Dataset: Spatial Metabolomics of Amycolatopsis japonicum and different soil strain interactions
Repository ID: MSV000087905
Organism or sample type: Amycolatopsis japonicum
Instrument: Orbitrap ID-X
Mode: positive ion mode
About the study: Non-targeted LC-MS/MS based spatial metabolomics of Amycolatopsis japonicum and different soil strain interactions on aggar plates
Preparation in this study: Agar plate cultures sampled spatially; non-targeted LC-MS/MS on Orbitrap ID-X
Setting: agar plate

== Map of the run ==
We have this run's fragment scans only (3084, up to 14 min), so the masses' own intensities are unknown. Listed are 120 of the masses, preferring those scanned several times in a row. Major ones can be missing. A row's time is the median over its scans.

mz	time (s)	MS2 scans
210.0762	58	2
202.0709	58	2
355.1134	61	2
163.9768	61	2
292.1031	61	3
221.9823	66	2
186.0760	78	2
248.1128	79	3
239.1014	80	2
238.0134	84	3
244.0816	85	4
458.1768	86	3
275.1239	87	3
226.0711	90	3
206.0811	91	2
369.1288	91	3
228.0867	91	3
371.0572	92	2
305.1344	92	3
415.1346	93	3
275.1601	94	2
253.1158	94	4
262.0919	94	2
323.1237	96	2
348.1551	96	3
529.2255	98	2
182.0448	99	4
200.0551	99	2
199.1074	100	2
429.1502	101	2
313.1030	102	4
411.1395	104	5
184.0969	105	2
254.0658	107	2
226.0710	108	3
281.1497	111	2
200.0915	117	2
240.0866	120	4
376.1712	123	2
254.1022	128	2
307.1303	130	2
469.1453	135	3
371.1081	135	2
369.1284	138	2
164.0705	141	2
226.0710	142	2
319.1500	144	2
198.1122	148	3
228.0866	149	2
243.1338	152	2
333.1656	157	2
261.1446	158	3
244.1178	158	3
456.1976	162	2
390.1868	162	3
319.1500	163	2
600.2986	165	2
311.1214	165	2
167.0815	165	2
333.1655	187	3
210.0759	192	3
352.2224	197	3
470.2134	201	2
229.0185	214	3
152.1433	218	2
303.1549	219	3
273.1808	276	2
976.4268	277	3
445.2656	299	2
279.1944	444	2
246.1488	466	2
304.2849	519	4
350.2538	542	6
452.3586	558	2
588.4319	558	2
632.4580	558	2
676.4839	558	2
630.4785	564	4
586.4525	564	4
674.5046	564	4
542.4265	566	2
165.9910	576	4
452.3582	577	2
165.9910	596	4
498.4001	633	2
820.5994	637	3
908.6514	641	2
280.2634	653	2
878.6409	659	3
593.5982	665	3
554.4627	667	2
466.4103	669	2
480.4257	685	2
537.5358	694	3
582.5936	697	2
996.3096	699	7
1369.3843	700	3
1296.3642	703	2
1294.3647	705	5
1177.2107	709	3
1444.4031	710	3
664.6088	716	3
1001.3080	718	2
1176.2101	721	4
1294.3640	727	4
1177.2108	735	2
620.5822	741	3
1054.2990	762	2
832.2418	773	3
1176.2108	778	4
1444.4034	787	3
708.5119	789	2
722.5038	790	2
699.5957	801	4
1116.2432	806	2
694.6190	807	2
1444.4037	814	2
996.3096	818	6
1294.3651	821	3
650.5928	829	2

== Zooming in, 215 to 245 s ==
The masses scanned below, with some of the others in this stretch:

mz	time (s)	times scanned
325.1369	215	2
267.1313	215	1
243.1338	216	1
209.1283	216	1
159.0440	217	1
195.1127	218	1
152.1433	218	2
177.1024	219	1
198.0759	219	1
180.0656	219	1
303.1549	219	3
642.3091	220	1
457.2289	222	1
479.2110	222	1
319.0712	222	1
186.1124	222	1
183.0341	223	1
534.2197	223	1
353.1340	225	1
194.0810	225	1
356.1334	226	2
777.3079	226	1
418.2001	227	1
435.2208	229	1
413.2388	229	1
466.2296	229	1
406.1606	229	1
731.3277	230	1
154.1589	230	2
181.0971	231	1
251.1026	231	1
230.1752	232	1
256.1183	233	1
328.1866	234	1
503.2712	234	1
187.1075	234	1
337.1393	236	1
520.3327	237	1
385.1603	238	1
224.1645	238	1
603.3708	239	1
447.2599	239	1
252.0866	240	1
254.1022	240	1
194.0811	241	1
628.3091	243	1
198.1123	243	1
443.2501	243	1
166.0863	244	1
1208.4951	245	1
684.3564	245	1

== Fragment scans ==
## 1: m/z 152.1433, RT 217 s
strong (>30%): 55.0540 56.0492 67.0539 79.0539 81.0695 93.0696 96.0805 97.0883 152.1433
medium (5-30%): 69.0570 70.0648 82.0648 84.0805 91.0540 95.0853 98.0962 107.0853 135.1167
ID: The ion is C10H18N+.
Assigned peaks:
  152.1433: C10H18N+ (precursor)
  135.1167: C10H15+ (loss of NH3)
  107.0853: C8H11+ (loss of C2H7N)
  98.0962: C6H12N+ (loss of C4H6)
  96.0805: C6H10N+ (loss of C4H8)
  95.0853: C7H11+ (loss of C3H7N)
  93.0696: C7H9+ (loss of C3H9N)
  84.0805: C5H10N+ (loss of C5H8)
  82.0648: C5H8N+ (loss of C5H10)
  81.0695: C6H9+ (loss of C4H9N)
  79.0539: C6H7+ (loss of C4H11N)
  70.0648: C4H8N+ (loss of C6H10)
  67.0539: C5H7+ (loss of C5H11N)
  56.0492: C3H6N+ (loss of C7H12)
  55.0540: C4H7+ (loss of C6H11N)

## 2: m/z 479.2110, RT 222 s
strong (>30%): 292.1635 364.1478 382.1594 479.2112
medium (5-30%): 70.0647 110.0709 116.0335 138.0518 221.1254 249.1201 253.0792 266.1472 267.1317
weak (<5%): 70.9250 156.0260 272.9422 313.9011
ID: Likely formula C20H32N4O8 ([M+Na]+, ion C20H32N4NaO8+).
Assigned peaks:
  479.2112: C20H32N4NaO8+ (precursor)
  364.1478: C15H23N3NaO6+ (loss of C5H9NO2)
  292.1635: C13H23N3NaO3+ (loss of C7H9NO5)
  267.1317: C11H20N2NaO4+
  266.1472: C11H21N3NaO3+
  253.0792: C9H14N2NaO5+
  249.1201: C11H18N2NaO3+
  221.1254: C10H18N2NaO2+
  156.0260: C4H7NNaO4+
  138.0518: C5H9NNaO2+
  116.0335: C4H6NO3+
  110.0709: C5H8N3+
  70.0647: C4H8N+

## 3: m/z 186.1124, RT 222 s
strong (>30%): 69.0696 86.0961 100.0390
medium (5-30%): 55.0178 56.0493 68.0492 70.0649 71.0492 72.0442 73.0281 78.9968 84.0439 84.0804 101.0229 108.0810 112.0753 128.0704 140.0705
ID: The ion is C9H16NO3+.
Assigned peaks:
  140.0705: C7H10NO2+ (loss of C2H6O)
  128.0704: C6H10NO2+ (loss of C3H6O)
  112.0753: C6H10NO+ (loss of C3H6O2)
  108.0810: C7H10N+ (loss of C2H6O3)
  101.0229: C4H5O3+ (loss of C5H11N)
  100.0390: C4H6NO2+ (loss of C5H10O)
  86.0961: C5H12N+ (loss of C4H4O3)
  84.0804: C5H10N+ (loss of C4H6O3)
  84.0439: C4H6NO+ (loss of C5H10O2)
  73.0281: C3H5O2+ (loss of C6H11NO)
  72.0442: C3H6NO+ (loss of C6H10O2)
  71.0492: C4H7O+ (loss of C5H9NO2)
  70.0649: C4H8N+ (loss of C5H8O3)
  69.0696: C5H9+ (loss of C4H7NO3)
  68.0492: C4H6N+ (loss of C5H10O3)
  56.0493: C3H6N+ (loss of C6H10O3)
  55.0178: C3H3O+ (loss of C6H13NO2)

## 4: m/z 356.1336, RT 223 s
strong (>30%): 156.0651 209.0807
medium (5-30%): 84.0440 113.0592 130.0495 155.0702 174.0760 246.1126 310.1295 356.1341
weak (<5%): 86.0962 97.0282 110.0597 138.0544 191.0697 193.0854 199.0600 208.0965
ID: The ion is C16H22NO8+.
Assigned peaks:
  356.1341: C16H22NO8+ (precursor)
  246.1126: C14H16NO3+ (loss of C2H6O5)
  209.0807: C11H13O4+ (loss of C5H9NO4)
  208.0965: C11H14NO3+ (loss of C5H8O5)
  199.0600: C9H11O5+ (loss of C7H11NO3)
  191.0697: C11H11O3+ (loss of C5H11NO5)
  174.0760: C7H12NO4+ (loss of C9H10O4)
  156.0651: C7H10NO3+
  155.0702: C8H11O3+
  138.0544: C7H8NO2+
  130.0495: C5H8NO3+
  113.0592: C6H9O2+
  110.0597: C6H8NO+
  86.0962: C5H12N+
  84.0440: C4H6NO+

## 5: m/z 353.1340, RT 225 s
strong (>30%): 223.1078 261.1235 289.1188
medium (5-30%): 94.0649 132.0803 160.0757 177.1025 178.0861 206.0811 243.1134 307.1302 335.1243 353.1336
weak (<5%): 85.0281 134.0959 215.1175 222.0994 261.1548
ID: Likely formula C16H20N2O7 ([M+H]+, ion C16H21N2O7+). Likely class: Carboxylic acids and derivatives.
Assigned peaks:
  353.1336: C16H21N2O7+ (precursor)
  335.1243: C16H19N2O6+ (loss of H2O)
  289.1188: C15H17N2O4+ (loss of CH2O2 + H2O)
  261.1235: C14H17N2O3+ (loss of C2H4O4)
  243.1134: C14H15N2O2+ (loss of C2H6O5)
  223.1078: C11H15N2O3+ (loss of C5H6O4)
  206.0811: C11H12NO3+ (loss of C5H9NO4)
  178.0861: C10H12NO2+ (loss of C6H9NO5)
  177.1025: C10H13N2O+ (loss of C6H8O6)
  160.0757: C10H10NO+ (loss of C6H11NO6)
  132.0803: C9H10N+
  94.0649: C6H8N+
  85.0281: C4H5O2+

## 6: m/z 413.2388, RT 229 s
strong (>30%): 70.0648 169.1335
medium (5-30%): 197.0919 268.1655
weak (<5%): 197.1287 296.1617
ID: Ranked ion formulas (unconfirmed): C19H33N4O6+ 0.30. Low-mass fragments fit 169.1335 C9H17N2O+, 70.0648 C4H8N+.

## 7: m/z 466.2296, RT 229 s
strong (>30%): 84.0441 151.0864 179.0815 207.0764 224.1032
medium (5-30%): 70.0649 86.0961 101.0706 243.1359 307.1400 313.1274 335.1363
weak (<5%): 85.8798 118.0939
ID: Tentative composition C21H32N5O7+.
Assigned peaks:
  313.1274: C15H21O7+ (loss of C6H11N5)
  307.1400: C14H19N4O4+ (loss of C7H13NO3)
  224.1032: C10H14N3O3+
  207.0764: C10H11N2O3+
  179.0815: C9H11N2O2+
  151.0864: C8H11N2O+
  101.0706: C4H9N2O+
  86.0961: C5H12N+
  84.0441: C4H6NO+
  70.0649: C4H8N+

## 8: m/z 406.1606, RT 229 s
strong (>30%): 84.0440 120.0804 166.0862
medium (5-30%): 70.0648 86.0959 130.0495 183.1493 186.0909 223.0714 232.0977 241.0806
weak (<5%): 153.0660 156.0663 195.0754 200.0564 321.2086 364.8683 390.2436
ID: The ion is C19H24N3O7+.
Assigned peaks:
  241.0806: C10H13N2O5+ (loss of C9H11NO2)
  223.0714: C10H11N2O4+ (loss of C9H13NO3)
  195.0754: C9H11N2O3+
  186.0909: C12H12NO+
  183.1493: C10H19N2O+
  166.0862: C9H12NO2+
  153.0660: C7H9N2O2+
  130.0495: C5H8NO3+
  120.0804: C8H10N+
  86.0959: C5H12N+
  84.0440: C4H6NO+
  70.0648: C4H8N+

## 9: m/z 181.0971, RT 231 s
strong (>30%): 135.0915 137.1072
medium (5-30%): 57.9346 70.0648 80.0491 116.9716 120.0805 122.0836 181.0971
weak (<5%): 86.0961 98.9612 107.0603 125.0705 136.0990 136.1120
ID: The ion is C9H13N2O2+.
Assigned peaks:
  181.0971: C9H13N2O2+ (precursor)
  137.1072: C8H13N2+ (loss of CO2)
  135.0915: C8H11N2+ (loss of CH2O2)
  122.0836: C7H10N2+•
  120.0805: C8H10N+ (loss of CH3NO2)
  80.0491: C5H6N+ (loss of C4H7NO2)
  70.0648: C4H8N+ (loss of C5H5NO2)

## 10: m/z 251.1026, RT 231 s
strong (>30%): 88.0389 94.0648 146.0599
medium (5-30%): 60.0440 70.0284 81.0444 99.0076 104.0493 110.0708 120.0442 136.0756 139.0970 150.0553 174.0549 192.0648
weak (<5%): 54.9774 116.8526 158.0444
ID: [M+H]+ of C12H14N2O4; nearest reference CC(=O)NC(CC(=O)c1ccccc1N)C(=O)O, or a close isomer.
Assigned peaks:
  192.0648: C10H10NO3+ (loss of C2H5NO)
  174.0549: C10H8NO2+ (loss of C2H7NO2)
  158.0444: C6H8NO4+ (loss of C6H7N)
  150.0553: C8H8NO2+ (loss of C4H7NO2)
  146.0599: C9H8NO+ (loss of C3H7NO3)
  136.0756: C8H10NO+ (loss of C4H5NO3)
  120.0442: C7H6NO+ (loss of C5H9NO3)
  104.0493: C7H6N+ (loss of C5H9NO4)
  99.0076: C4H3O3+ (loss of C8H12N2O)
  94.0648: C6H8N+ (loss of C6H7NO4)
  88.0389: C3H6NO2+ (loss of C9H9NO2)
  70.0284: C3H4NO+ (loss of C9H11NO3)
  60.0440: C2H6NO+ (loss of C10H9NO3)

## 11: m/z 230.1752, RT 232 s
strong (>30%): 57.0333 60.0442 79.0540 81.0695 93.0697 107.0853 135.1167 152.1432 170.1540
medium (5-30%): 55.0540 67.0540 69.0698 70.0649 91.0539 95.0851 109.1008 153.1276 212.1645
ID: Tentative composition C12H24NO3+. The call may need more than this one scan.
Assigned peaks:
  212.1645: C12H22NO2+ (loss of H2O)
  170.1540: C10H20NO+ (loss of C2H4O2)
  153.1276: C10H17O+ (loss of C2H7NO2)
  152.1432: C10H18N+ (loss of C2H6O3)
  135.1167: C10H15+
  109.1008: C8H13+ (loss of C4H11NO3)
  107.0853: C8H11+
  95.0851: C7H11+ (loss of C5H13NO3)
  93.0697: C7H9+
  91.0539: C7H7+
  81.0695: C6H9+ (loss of C6H15NO3)
  79.0540: C6H7+
  70.0649: C4H8N+ (loss of C8H16O3)
  69.0698: C5H9+ (loss of C7H15NO3)
  67.0540: C5H7+ (loss of C7H17NO3)
  60.0442: C2H6NO+ (loss of C10H18O2)
  57.0333: C3H5O+ (loss of C9H19NO2)
  55.0540: C4H7+ (loss of C8H17NO3)

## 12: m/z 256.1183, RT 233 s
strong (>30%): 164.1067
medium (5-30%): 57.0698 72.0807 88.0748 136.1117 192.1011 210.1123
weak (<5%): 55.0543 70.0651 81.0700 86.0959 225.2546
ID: Likely formula C12H17NO5 ([M+H]+, ion C12H18NO5+).
Ranked candidates for C12H17NO5 [M+H]+:
  0.10 CC12CCC(C(=O)O)(C(C(=O)O)NC1=O)C2(C)C
  0.05 O=C(O)CCC1CCC2CCC(C(=O)O)N2C1=O
  0.85 other
Assigned peaks:
  210.1123: C11H16NO3+ (loss of CH2O2)
  192.1011: C11H14NO2+ (loss of CH2O2 + H2O)
  164.1067: C10H14NO+ (loss of C2H4O4)
  136.1117: C9H14N+ (loss of C3H4O5)
  88.0748: C4H10NO+ (loss of C8H8O4)
  81.0700: C6H9+ (loss of C6H9NO5)
  72.0807: C4H10N+ (loss of C8H8O5)
  70.0651: C4H8N+ (loss of C8H10O5)
  57.0698: C4H9+ (loss of C8H9NO5)
  55.0543: C4H7+

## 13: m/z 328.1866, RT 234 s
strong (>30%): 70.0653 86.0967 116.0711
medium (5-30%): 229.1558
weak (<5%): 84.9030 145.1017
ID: Likely formula C15H25N3O5 ([M+H]+, ion C15H26N3O5+).
Assigned peaks:
  116.0711: C5H10NO2+
  86.0967: C5H12N+
  70.0653: C4H8N+

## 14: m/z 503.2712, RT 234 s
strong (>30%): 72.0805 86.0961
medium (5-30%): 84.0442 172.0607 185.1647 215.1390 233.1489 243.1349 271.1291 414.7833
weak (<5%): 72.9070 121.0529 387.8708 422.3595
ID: Likely formula C22H38N4O9 ([M+H]+, ion C22H39N4O9+).
Assigned peaks:
  271.1291: C12H19N2O5+
  233.1489: C10H21N2O4+
  215.1390: C10H19N2O3+
  185.1647: C10H21N2O+
  172.0607: C7H10NO4+
  86.0961: C5H12N+
  84.0442: C4H6NO+
  72.0805: C4H10N+

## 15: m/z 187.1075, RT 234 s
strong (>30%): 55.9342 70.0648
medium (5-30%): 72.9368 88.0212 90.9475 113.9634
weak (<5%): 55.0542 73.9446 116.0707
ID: Tentative composition C8H15N2O3+. The call may need more than this one scan.
Ranked candidates for C8H14N2O3 [M+H]+:
  0.30 H-pro-ala-oh, CC(NC(=O)C1CCCN1)C(=O)O
  0.70 other
Assigned peaks:
  116.0707: C5H10NO2+ (loss of C3H5NO)
  70.0648: C4H8N+ (loss of C4H7NO3)
  55.0542: C4H7+ (loss of C4H8N2O3)

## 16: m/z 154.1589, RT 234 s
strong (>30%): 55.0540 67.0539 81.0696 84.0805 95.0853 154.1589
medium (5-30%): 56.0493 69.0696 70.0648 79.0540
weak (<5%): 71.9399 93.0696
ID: The ion is C10H20N+.
Assigned peaks:
  154.1589: C10H20N+ (precursor)
  95.0853: C7H11+ (loss of C3H9N)
  84.0805: C5H10N+ (loss of C5H10)
  81.0696: C6H9+ (loss of C4H11N)
  79.0540: C6H7+
  70.0648: C4H8N+ (loss of C6H12)
  69.0696: C5H9+ (loss of C5H11N)
  67.0539: C5H7+ (loss of C5H13N)
  56.0493: C3H6N+ (loss of C7H14)
  55.0540: C4H7+ (loss of C6H13N)

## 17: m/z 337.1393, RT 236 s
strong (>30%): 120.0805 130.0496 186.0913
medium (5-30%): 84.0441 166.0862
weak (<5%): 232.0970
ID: Likely formula C16H20N2O6 ([M+H]+, ion C16H21N2O6+).
Ranked candidates for C16H20N2O6 [M+H]+:
  0.19 CC(=O)NC(CCC(=O)NC(Cc1ccccc1)C(=O)O)C(=O)O (in silico)
  0.81 other
Assigned peaks:
  232.0970: C13H14NO3+ (loss of C3H7NO3)
  186.0913: C12H12NO+ (loss of C4H9NO5)
  166.0862: C9H12NO2+ (loss of C7H9NO4)
  130.0496: C5H8NO3+
  120.0805: C8H10N+
  84.0441: C4H6NO+

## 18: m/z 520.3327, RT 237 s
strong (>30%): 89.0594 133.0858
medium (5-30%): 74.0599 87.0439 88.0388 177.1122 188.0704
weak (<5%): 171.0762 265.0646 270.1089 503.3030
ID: The ion is C22H50NO12+.
Assigned peaks:
  188.0704: C11H10NO2+
  177.1122: C8H17O4+
  133.0858: C6H13O3+
  89.0594: C4H9O2+
  87.0439: C4H7O2+

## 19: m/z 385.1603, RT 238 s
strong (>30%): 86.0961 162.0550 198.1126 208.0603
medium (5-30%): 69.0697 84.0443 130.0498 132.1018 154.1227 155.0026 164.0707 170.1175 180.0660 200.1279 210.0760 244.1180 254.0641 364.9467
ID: Ranked ion formulas (unconfirmed): C17H25N2O8+ 0.47. Low-mass fragments fit 170.1175 C9H16NO2+, 154.1227 C9H16NO+, 132.1018 C6H14NO2+, 130.0498 C5H8NO3+, 86.0961 C5H12N+, 84.0443 C4H6NO+, 69.0697 C5H9+.

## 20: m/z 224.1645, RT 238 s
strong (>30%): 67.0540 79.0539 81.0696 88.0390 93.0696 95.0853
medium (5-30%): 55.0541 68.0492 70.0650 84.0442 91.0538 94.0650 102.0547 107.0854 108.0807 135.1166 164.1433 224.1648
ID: Likely formula C13H21NO2 ([M+H]+, ion C13H22NO2+).
Assigned peaks:
  224.1648: C13H22NO2+ (precursor)
  164.1433: C11H18N+ (loss of C2H4O2)
  135.1166: C10H15+ (loss of C3H7NO2)
  108.0807: C7H10N+ (loss of C6H12O2)
  107.0854: C8H11+ (loss of C5H11NO2)
  102.0547: C4H8NO2+ (loss of C9H14)
  95.0853: C7H11+ (loss of C6H11NO2)
  94.0650: C6H8N+ (loss of C7H14O2)
  93.0696: C7H9+ (loss of C6H13NO2)
  91.0538: C7H7+ (loss of C6H15NO2)
  88.0390: C3H6NO2+ (loss of C10H16)
  84.0442: C4H6NO+ (loss of C9H16O)
  81.0696: C6H9+ (loss of C7H13NO2)
  79.0539: C6H7+ (loss of C7H15NO2)
  70.0650: C4H8N+ (loss of C9H14O2)
  68.0492: C4H6N+ (loss of C9H16O2)
  67.0540: C5H7+ (loss of C8H15NO2)
  55.0541: C4H7+ (loss of C9H15NO2)

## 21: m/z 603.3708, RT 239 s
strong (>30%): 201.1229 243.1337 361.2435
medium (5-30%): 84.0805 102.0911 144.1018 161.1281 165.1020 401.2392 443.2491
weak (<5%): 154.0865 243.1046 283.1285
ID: Likely CC(=O)NCCCCCN(O)C(=O)CCC(=O)NCCCCCN(O)C(=O)CCC(=O)NCCCCCN(O)C(C)=O or a close isomer (C27H50N6O9, [M+H]+). Likely class: Fatty Acyls.
Ranked candidates for C27H50N6O9 [M+H]+:
  0.19 CC(=O)NCCCCCN(O)C(=O)CCC(=O)NCCCCCN(O)C(=O)CCC(=O)NCCCCCN(O)C(C)=O
  0.81 other
Assigned peaks:
  443.2491: C20H35N4O7+ (loss of C7H16N2O2)
  401.2392: C18H33N4O6+
  361.2435: C16H33N4O5+
  243.1337: C11H19N2O4+
  201.1229: C9H17N2O3+
  165.1020: C9H13N2O+
  161.1281: C7H17N2O2+
  144.1018: C7H14NO2+
  102.0911: C5H12NO+
  84.0805: C5H10N+

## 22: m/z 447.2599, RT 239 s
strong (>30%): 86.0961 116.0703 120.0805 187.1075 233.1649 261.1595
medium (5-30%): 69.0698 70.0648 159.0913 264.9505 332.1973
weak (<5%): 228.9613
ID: Likely formula C23H34N4O5 ([M+H]+, ion C23H35N4O5+).
Ranked candidates for C23H34N4O5 [M+H]+:
  0.07 CCC(C)C(NC(=O)C(N)Cc1ccccc1)C(=O)N1CCCC1C(=O)NC(C)C(=O)O (in silico)
  0.04 CC(C)CC(NC(=O)C(N)Cc1ccccc1)C(=O)N1CCCC1C(=O)NC(C)C(=O)O (in silico)
  0.89 other
Assigned peaks:
  332.1973: C18H26N3O3+ (loss of C5H9NO2)
  261.1595: C15H21N2O2+ (loss of C8H14N2O3)
  233.1649: C14H21N2O+
  187.1075: C8H15N2O3+
  159.0913: C10H11N2+
  120.0805: C8H10N+
  116.0703: C5H10NO2+
  86.0961: C5H12N+
  70.0648: C4H8N+
  69.0698: C5H9+

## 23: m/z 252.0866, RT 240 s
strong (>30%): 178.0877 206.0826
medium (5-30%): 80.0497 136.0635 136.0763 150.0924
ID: Tentative composition C12H14NO5+.

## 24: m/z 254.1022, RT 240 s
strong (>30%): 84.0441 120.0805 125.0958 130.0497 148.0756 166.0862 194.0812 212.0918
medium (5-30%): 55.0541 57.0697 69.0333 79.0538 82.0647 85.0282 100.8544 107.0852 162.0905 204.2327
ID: The ion is C12H16NO5+.
Assigned peaks:
  212.0918: C10H14NO4+ (loss of C2H2O)
  194.0812: C10H12NO3+ (loss of C2H4O2)
  166.0862: C9H12NO2+ (loss of C3H4O3)
  162.0905: C10H12NO+ (loss of C2H4O4)
  148.0756: C9H10NO+ (loss of C3H6O4)
  130.0497: C5H8NO3+ (loss of C7H8O2)
  125.0958: C8H13O+ (loss of C4H3NO4)
  120.0805: C8H10N+ (loss of C4H6O5)
  107.0852: C8H11+ (loss of C4H5NO5)
  85.0282: C4H5O2+ (loss of C8H11NO3)
  84.0441: C4H6NO+ (loss of C8H10O4)
  82.0647: C5H8N+ (loss of C7H8O5)
  79.0538: C6H7+ (loss of C6H9NO5)
  69.0333: C4H5O+ (loss of C8H11NO4)
  57.0697: C4H9+ (loss of C8H7NO5)
  55.0541: C4H7+ (loss of C8H9NO5)

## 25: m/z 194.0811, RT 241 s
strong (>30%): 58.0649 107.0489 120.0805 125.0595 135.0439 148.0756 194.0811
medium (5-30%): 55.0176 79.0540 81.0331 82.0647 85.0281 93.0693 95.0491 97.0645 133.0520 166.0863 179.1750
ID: The ion is C10H12NO3+.
Assigned peaks:
  194.0811: C10H12NO3+ (precursor)
  166.0863: C9H12NO2+ (loss of CO)
  148.0756: C9H10NO+ (loss of CH2O2)
  135.0439: C8H7O2+ (loss of C2H5NO)
  125.0595: C7H9O2+ (loss of C3H3NO)
  120.0805: C8H10N+ (loss of C2H2O3)
  107.0489: C7H7O+ (loss of C3H5NO2)
  97.0645: C6H9O+ (loss of C4H3NO2)
  95.0491: C6H7O+ (loss of C4H5NO2)
  93.0693: C7H9+ (loss of C3H3NO3)
  85.0281: C4H5O2+ (loss of C6H7NO)
  82.0647: C5H8N+ (loss of C5H4O3)
  81.0331: C5H5O+ (loss of C5H7NO2)
  79.0540: C6H7+ (loss of C4H5NO3)
  58.0649: C3H8N+ (loss of C7H4O3)
  55.0176: C3H3O+ (loss of C7H9NO2)

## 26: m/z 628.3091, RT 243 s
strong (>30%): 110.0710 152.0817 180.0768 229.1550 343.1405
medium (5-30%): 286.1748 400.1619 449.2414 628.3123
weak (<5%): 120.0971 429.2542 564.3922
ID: Low-mass fragments fit 152.0817 C7H10N3O+, 110.0710 C5H8N3+.

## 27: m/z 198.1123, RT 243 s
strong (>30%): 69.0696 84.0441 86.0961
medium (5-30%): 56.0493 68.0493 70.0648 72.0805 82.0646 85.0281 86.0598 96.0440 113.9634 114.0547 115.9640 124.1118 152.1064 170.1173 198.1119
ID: The ion is C10H16NO3+.
Assigned peaks:
  198.1119: C10H16NO3+ (precursor)
  170.1173: C9H16NO2+ (loss of CO)
  152.1064: C9H14NO+ (loss of CH2O2)
  124.1118: C8H14N+ (loss of C2H2O3)
  114.0547: C5H8NO2+ (loss of C5H8O)
  96.0440: C5H6NO+ (loss of C5H10O2)
  86.0961: C5H12N+ (loss of C5H4O3)
  86.0598: C4H8NO+ (loss of C6H8O2)
  85.0281: C4H5O2+ (loss of C6H11NO)
  84.0441: C4H6NO+ (loss of C6H10O2)
  82.0646: C5H8N+ (loss of C5H8O3)
  72.0805: C4H10N+ (loss of C6H6O3)
  70.0648: C4H8N+ (loss of C6H8O3)
  69.0696: C5H9+ (loss of C5H7NO3)
  68.0493: C4H6N+ (loss of C6H10O3)
  56.0493: C3H6N+ (loss of C7H10O3)

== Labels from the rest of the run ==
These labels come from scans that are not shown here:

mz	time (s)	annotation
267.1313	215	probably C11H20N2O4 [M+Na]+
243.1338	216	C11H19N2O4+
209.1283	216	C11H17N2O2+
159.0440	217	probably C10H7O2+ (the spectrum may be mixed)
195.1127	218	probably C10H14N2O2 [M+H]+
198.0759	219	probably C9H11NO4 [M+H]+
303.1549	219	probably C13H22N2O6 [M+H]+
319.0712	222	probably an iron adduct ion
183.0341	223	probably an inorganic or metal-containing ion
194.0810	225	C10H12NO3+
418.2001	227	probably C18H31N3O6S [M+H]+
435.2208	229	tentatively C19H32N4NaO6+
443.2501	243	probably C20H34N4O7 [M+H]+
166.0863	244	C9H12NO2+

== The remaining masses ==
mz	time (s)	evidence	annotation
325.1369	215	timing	probably [M+Na]+ of the molecule that gives 303.1549 (C13H22N2O6)
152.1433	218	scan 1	C10H18N+
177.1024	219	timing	probably [M+H-H2O]+ of the molecule that gives 195.1127 (C10H14N2O2)
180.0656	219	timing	probably [M+H-H2O]+ of the molecule that gives 198.0759 (C9H11NO4)
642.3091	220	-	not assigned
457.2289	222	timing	probably [M+H]+ of the molecule that gives 479.2110 (C20H32N4O8)
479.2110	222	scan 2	probably C20H32N4O8 [M+Na]+
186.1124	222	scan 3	C9H16NO3+
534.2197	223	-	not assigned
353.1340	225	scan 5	probably C16H20N2O7 [M+H]+
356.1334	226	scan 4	C16H22NO8+
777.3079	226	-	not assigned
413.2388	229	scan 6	not assigned
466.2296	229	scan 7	tentatively C21H32N5O7+
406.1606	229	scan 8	C19H24N3O7+
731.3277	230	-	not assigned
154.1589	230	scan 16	C10H20N+
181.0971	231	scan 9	C9H13N2O2+
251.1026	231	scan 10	tentatively CC(=O)NC(CC(=O)c1ccccc1N)C(=O)O or an isomer, C12H14N2O4 [M+H]+
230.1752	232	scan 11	tentatively C12H24NO3+
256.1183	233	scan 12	probably C12H17NO5 [M+H]+
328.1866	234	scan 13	probably C15H25N3O5 [M+H]+
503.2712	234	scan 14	probably C22H38N4O9 [M+H]+
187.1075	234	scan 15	tentatively C8H15N2O3+
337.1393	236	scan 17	probably C16H20N2O6 [M+H]+
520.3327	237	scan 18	C22H50NO12+
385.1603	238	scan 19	not assigned
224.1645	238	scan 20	probably C13H21NO2 [M+H]+
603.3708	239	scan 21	likely CC(=O)NCCCCCN(O)C(=O)CCC(=O)NCCCCCN(O)C(=O)CCC(=O)NCCCCCN(O)C(C)=O or an isomer, C27H50N6O9 [M+H]+
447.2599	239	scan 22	probably C23H34N4O5 [M+H]+
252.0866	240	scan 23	tentatively C12H14NO5+
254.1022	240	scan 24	C12H16NO5+
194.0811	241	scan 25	C10H12NO3+
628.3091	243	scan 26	not assigned
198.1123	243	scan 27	C10H16NO3+
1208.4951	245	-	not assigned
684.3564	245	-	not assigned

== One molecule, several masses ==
- At 218 s, 2 masses probably come from one molecule, C10H14N2O2: 195.1127 [M+H]+ and 177.1024 [M+H-H2O]+.
- At 219 s, 2 masses probably come from one molecule, C9H11NO4: 198.0759 [M+H]+ and 180.0656 [M+H-H2O]+.
- At 219 s, 2 masses probably come from one molecule, C13H22N2O6: 303.1549 [M+H]+ and 325.1369 [M+Na]+.
- At 222 s, 2 masses probably come from one molecule, C20H32N4O8: 479.2110 [M+Na]+ and 457.2289 [M+H]+.